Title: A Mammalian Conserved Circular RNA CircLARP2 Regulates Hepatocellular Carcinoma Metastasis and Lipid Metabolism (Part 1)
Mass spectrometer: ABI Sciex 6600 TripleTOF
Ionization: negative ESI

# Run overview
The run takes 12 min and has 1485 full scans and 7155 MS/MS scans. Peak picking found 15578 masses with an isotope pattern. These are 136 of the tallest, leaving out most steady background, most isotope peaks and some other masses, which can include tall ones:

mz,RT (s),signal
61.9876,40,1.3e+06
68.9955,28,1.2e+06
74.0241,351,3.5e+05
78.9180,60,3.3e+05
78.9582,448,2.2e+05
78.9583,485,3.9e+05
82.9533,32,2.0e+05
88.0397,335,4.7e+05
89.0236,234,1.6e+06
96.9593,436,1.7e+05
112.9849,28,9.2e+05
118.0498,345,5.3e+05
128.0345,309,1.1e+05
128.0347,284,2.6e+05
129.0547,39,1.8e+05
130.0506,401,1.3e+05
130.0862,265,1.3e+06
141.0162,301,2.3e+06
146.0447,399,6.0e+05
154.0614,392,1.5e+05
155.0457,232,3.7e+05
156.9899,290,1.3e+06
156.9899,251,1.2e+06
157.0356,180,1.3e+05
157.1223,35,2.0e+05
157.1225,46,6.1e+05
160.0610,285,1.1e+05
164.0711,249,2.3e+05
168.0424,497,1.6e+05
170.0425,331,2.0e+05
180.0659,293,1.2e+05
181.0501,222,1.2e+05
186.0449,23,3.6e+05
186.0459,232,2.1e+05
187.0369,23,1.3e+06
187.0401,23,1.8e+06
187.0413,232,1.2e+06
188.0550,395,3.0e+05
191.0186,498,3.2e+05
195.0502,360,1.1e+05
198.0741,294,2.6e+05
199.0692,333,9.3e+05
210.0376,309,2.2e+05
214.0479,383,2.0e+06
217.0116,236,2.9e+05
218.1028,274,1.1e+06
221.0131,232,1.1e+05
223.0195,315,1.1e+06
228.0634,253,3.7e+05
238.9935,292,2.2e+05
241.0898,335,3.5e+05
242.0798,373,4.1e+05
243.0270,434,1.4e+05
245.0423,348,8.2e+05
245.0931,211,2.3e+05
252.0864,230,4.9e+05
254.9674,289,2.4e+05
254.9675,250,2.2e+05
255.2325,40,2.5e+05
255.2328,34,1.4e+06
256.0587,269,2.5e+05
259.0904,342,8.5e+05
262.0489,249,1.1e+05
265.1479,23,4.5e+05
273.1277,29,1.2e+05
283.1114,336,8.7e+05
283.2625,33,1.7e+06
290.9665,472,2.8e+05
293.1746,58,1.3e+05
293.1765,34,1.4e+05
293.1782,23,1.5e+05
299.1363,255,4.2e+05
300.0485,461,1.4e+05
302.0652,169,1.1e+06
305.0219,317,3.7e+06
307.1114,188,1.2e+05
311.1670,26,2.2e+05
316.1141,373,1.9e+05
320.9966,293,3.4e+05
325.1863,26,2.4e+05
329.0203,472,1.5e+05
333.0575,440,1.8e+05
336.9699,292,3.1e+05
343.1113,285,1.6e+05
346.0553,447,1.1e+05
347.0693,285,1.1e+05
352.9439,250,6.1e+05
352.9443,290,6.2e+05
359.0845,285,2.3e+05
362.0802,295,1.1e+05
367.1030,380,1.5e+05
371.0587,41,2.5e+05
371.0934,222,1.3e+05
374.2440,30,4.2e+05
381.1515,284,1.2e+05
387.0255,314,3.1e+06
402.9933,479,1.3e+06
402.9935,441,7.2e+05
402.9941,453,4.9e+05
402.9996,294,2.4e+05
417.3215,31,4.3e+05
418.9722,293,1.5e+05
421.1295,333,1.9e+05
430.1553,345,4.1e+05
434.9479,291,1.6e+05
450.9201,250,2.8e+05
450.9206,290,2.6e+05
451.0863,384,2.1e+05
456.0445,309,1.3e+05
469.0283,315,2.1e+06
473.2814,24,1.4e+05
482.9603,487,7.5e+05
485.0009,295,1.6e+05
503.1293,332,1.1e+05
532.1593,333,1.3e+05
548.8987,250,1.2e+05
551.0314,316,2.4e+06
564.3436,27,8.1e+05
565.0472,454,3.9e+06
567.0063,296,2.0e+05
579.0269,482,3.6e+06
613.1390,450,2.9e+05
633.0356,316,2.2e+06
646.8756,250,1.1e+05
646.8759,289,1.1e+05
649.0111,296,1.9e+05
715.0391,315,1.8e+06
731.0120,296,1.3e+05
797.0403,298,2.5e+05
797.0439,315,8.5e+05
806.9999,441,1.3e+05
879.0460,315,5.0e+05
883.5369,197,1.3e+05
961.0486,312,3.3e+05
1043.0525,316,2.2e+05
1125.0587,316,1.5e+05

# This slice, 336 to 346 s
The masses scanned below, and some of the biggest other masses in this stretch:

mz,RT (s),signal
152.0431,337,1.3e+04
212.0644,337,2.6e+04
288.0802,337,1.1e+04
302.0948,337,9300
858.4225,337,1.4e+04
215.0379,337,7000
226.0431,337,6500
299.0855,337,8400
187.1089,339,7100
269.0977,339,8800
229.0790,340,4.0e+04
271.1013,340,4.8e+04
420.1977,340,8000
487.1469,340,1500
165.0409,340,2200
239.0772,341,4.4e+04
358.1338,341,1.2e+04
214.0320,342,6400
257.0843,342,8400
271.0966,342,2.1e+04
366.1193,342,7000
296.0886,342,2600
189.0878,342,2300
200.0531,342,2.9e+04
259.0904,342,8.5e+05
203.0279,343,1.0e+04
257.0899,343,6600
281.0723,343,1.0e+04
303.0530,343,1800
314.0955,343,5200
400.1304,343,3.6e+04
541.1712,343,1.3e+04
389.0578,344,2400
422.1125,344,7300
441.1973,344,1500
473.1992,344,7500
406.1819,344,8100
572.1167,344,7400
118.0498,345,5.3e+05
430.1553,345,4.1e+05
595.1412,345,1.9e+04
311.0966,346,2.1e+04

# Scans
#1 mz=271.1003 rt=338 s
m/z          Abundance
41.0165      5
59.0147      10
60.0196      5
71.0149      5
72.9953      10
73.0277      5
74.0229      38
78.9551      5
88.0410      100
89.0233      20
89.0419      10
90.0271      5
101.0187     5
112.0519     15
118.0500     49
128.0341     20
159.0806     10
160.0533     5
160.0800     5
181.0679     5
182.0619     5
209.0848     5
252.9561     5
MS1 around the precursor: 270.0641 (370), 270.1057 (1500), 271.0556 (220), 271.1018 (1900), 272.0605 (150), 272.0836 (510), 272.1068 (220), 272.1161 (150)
By mass alone: 118.0500 C4H8NO3-, 89.0233 C3H5O3-, 59.0147 C2H3O2-. Often a marker: 89.0233 (lactate); isomers are possible.

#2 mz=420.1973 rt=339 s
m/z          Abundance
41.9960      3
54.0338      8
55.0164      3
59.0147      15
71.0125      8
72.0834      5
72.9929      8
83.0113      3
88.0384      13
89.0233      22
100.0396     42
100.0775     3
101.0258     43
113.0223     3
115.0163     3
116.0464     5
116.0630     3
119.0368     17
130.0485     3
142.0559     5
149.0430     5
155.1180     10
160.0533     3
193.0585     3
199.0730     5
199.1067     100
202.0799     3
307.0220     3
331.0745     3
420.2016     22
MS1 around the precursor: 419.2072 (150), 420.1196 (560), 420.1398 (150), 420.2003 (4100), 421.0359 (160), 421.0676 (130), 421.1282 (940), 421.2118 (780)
Tentative composition C17H30N3O9-.
Peaks:
  420.2016 C17H30N3O9- precursor
  199.0730 C8H11N2O4-
  155.1180 C8H15N2O-
  119.0368 C7H5NO-•
  116.0464 C3H6N3O2-
  100.0396 C4H6NO2-
  89.0233 C3H5O3-
  72.9929 C2HO3-
  59.0147 C2H3O2-
  54.0338 C3H4N-
Candidates for C17H31N3O9 [M-H]-, with the chance of each:
  0.06 CC(=O)NC1C(OC(C)C(NC(=O)C(N)C(C)C)C(=O)O)OC(CO)C(O)C1O (in silico)
  0.04 CC(=O)NC1C(OC(C)C(N)C(=O)NC(C(=O)O)C(C)C)OC(CO)C(O)C1O (in silico)
  0.90 other

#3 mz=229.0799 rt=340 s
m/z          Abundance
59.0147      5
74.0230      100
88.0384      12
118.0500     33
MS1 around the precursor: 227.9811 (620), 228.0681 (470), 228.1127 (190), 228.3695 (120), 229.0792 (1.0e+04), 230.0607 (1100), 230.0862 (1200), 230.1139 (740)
By mass alone: 118.0500 C4H8NO3-, 59.0147 C2H3O2-.

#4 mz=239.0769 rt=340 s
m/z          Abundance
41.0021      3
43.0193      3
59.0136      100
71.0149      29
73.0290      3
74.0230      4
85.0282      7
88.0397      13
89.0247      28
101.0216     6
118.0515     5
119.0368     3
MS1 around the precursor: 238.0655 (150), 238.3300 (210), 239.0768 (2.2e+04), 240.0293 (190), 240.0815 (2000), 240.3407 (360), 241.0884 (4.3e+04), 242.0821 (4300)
Mass differences fit C6H12O6 to 59.0136. Candidate ion formulas, none certain: C8H15O8- 0.87; C9H11N4O4- 0.12. Assuming C8H15O8-: peaks explained: 89.0247 C3H5O3-, 85.0282 C4H5O2-, 59.0136 C2H3O2-.

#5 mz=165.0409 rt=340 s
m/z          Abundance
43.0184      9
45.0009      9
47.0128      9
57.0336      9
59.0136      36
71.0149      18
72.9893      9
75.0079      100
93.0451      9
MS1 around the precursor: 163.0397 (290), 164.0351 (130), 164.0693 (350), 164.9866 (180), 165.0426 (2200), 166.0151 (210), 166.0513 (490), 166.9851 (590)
Tentative composition C5H9O6-. This scan alone may not settle the call.
Peaks:
  75.0079 C2H3O3- (loss of C3H6O3)
  59.0136 C2H3O2-
  57.0336 C3H5O-
  47.0128 CH3O2-
  43.0184 C2H3O-

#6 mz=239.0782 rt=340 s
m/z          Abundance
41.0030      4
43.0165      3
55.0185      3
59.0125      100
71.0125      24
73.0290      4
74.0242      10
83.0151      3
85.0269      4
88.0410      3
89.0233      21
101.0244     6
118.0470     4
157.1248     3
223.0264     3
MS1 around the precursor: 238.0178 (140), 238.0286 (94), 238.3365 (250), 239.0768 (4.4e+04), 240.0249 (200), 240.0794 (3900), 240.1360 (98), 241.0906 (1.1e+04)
Candidate ion formulas, none certain: C9H11N4O4- 0.89. If right, neutral C9H12N4O4, [M-H]-. Assuming C9H11N4O4-: peaks explained: 101.0244 C4H5O3-, 89.0233 C3H5O3-, 74.0242 C2H4NO2-, 73.0290 C3H5O2-, 41.0030 C2HO-.

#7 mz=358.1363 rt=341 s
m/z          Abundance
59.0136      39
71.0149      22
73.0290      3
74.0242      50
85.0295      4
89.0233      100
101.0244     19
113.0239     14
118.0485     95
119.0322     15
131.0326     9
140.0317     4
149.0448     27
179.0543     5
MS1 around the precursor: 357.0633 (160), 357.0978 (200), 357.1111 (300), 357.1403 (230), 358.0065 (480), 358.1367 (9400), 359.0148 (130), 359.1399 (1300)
Ion formula C12H24NO11-; adduct and structure open.
Peaks:
  149.0448 C5H9O5-
  113.0239 C5H5O3-
  101.0244 C4H5O3-
  89.0233 C3H5O3-
  74.0242 C2H4NO2-
  59.0136 C2H3O2-

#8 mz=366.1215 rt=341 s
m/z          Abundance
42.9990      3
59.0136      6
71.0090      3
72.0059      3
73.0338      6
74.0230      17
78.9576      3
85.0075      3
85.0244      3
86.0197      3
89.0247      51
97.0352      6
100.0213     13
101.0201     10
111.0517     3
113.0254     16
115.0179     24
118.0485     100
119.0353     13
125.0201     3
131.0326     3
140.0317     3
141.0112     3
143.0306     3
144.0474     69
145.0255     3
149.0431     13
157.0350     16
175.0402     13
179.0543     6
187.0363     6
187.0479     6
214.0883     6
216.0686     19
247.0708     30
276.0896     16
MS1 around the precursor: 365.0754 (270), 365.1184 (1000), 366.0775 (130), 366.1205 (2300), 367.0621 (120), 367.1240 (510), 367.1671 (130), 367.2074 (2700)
By mass alone: 89.0247 C3H5O3-, 59.0136 C2H3O2-. Often a marker: 89.0247 (lactate); isomers are possible.

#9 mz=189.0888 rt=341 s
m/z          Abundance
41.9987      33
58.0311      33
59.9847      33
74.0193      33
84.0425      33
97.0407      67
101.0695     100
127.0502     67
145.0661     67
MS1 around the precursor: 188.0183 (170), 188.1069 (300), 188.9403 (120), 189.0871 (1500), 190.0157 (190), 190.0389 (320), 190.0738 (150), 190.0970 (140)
Ion formula C7H13N2O4-; adduct and structure open. This scan alone may not settle the call.

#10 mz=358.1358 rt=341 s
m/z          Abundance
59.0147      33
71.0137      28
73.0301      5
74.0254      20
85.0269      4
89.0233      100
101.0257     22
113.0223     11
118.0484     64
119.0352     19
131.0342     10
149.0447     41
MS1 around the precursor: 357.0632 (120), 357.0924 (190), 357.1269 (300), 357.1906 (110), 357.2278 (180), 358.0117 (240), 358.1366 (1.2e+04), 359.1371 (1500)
Ion formula C12H24NO11-; adduct and structure open.
Peaks:
  149.0447 C5H9O5-
  131.0342 C5H7O4-
  119.0352 C4H7O4-
  89.0233 C3H5O3-
  74.0254 C2H4NO2-
  73.0301 C3H5O2-
  71.0137 C3H3O2-
  59.0147 C2H3O2-

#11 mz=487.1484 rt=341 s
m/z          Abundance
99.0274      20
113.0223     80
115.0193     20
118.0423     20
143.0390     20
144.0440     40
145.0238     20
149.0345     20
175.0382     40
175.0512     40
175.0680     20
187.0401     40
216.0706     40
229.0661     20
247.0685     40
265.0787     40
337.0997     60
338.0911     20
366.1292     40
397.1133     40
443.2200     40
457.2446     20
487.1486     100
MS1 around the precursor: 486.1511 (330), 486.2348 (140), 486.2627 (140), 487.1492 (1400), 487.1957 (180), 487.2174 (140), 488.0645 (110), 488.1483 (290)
Tentative composition C21H27O13-. This scan alone may not settle the call.

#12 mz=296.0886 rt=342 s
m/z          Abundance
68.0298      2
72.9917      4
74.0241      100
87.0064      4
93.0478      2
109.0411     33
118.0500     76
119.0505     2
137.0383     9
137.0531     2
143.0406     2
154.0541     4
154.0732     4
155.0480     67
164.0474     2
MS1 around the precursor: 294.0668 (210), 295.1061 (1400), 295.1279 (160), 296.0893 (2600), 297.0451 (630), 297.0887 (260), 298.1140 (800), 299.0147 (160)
Ion formula C12H14N3O6-; adduct and structure open. This ion alone may not settle the call.
Peaks:
  155.0480 C9H5N3-•
  118.0500 C4H8NO3-
  109.0411 C5H5N2O-
  74.0241 C2H4NO2-

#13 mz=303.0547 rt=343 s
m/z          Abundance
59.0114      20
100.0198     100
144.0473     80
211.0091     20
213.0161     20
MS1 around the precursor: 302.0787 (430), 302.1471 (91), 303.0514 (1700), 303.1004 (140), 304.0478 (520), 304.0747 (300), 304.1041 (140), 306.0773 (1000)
Candidate ion formulas, none certain: C13H11N4O3S- 0.37.

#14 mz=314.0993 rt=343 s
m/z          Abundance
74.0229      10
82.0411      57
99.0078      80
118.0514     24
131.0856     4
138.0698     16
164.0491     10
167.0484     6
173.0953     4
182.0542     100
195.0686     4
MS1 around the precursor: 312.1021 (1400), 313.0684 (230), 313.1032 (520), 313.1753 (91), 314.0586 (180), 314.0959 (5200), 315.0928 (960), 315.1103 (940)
Likely formula C12H17N3O7 ([M-H]-, ion C12H16N3O7-). Class: Purine nucleosides.
Peaks:
  118.0514 C4H8NO3-
  99.0078 C4H3O3-
  82.0411 C3H4N3-

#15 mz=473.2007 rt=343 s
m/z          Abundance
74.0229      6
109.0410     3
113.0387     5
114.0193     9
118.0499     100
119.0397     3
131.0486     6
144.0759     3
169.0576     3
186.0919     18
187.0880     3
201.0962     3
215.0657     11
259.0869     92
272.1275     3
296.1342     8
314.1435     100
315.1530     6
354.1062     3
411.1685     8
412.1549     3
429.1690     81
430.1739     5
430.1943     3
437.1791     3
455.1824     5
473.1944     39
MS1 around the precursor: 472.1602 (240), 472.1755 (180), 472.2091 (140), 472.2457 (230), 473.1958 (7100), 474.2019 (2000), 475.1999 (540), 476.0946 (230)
By mass alone: 118.0499 C4H8NO3-, 114.0193 C4H4NO3-.

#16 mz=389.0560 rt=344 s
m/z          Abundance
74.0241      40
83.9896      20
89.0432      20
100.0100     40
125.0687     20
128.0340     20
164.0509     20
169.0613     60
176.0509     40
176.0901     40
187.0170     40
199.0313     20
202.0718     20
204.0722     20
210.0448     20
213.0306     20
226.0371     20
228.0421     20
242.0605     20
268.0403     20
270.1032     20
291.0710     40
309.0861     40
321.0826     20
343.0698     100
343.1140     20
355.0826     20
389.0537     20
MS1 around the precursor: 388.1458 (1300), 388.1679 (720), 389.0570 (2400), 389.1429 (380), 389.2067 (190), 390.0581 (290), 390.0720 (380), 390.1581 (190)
By mass alone: 169.0613 C7H9N2O3-, 74.0241 C2H4NO2-. Often a marker: 74.0241 (glycinate); isomers are possible. Candidate ion formulas, none certain: C16H13N4O6S- 0.09.

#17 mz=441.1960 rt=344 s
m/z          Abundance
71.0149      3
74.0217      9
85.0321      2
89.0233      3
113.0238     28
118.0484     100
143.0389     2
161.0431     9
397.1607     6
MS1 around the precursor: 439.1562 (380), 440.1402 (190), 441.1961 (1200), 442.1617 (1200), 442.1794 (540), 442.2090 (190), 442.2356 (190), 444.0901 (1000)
By mass alone: 113.0238 C5H5O3-. Often a marker: 113.0238 (hexuronic acid or hexose fragment); isomers are possible. Candidate ion formulas, none certain: C23H29N4O3S- 0.27.

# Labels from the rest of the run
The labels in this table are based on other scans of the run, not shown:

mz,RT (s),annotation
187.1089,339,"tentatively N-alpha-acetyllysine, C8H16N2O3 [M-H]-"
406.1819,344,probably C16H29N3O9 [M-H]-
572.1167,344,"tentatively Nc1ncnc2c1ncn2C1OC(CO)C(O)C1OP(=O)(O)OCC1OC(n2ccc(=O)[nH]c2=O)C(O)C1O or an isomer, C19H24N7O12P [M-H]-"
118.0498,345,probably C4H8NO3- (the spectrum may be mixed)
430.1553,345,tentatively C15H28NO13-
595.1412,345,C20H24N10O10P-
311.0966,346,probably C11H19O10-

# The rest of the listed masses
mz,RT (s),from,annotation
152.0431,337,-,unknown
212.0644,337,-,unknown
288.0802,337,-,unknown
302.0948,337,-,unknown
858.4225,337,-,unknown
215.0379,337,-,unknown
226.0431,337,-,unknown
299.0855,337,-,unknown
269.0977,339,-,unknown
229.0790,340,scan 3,unknown
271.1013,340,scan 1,unknown
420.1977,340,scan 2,tentatively C17H30N3O9-
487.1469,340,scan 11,tentatively C21H27O13-
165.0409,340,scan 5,tentatively C5H9O6-
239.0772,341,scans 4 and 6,unknown
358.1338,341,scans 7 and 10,C12H24NO11-
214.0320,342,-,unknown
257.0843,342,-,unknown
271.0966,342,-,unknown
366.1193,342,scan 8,unknown
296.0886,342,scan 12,probably C12H14N3O6-
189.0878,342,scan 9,probably C7H13N2O4-
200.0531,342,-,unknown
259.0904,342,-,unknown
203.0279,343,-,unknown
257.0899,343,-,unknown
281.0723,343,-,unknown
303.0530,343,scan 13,unknown
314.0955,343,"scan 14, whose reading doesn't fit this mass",unknown
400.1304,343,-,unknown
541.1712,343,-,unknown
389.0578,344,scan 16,unknown
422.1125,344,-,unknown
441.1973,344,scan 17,unknown
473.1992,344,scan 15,unknown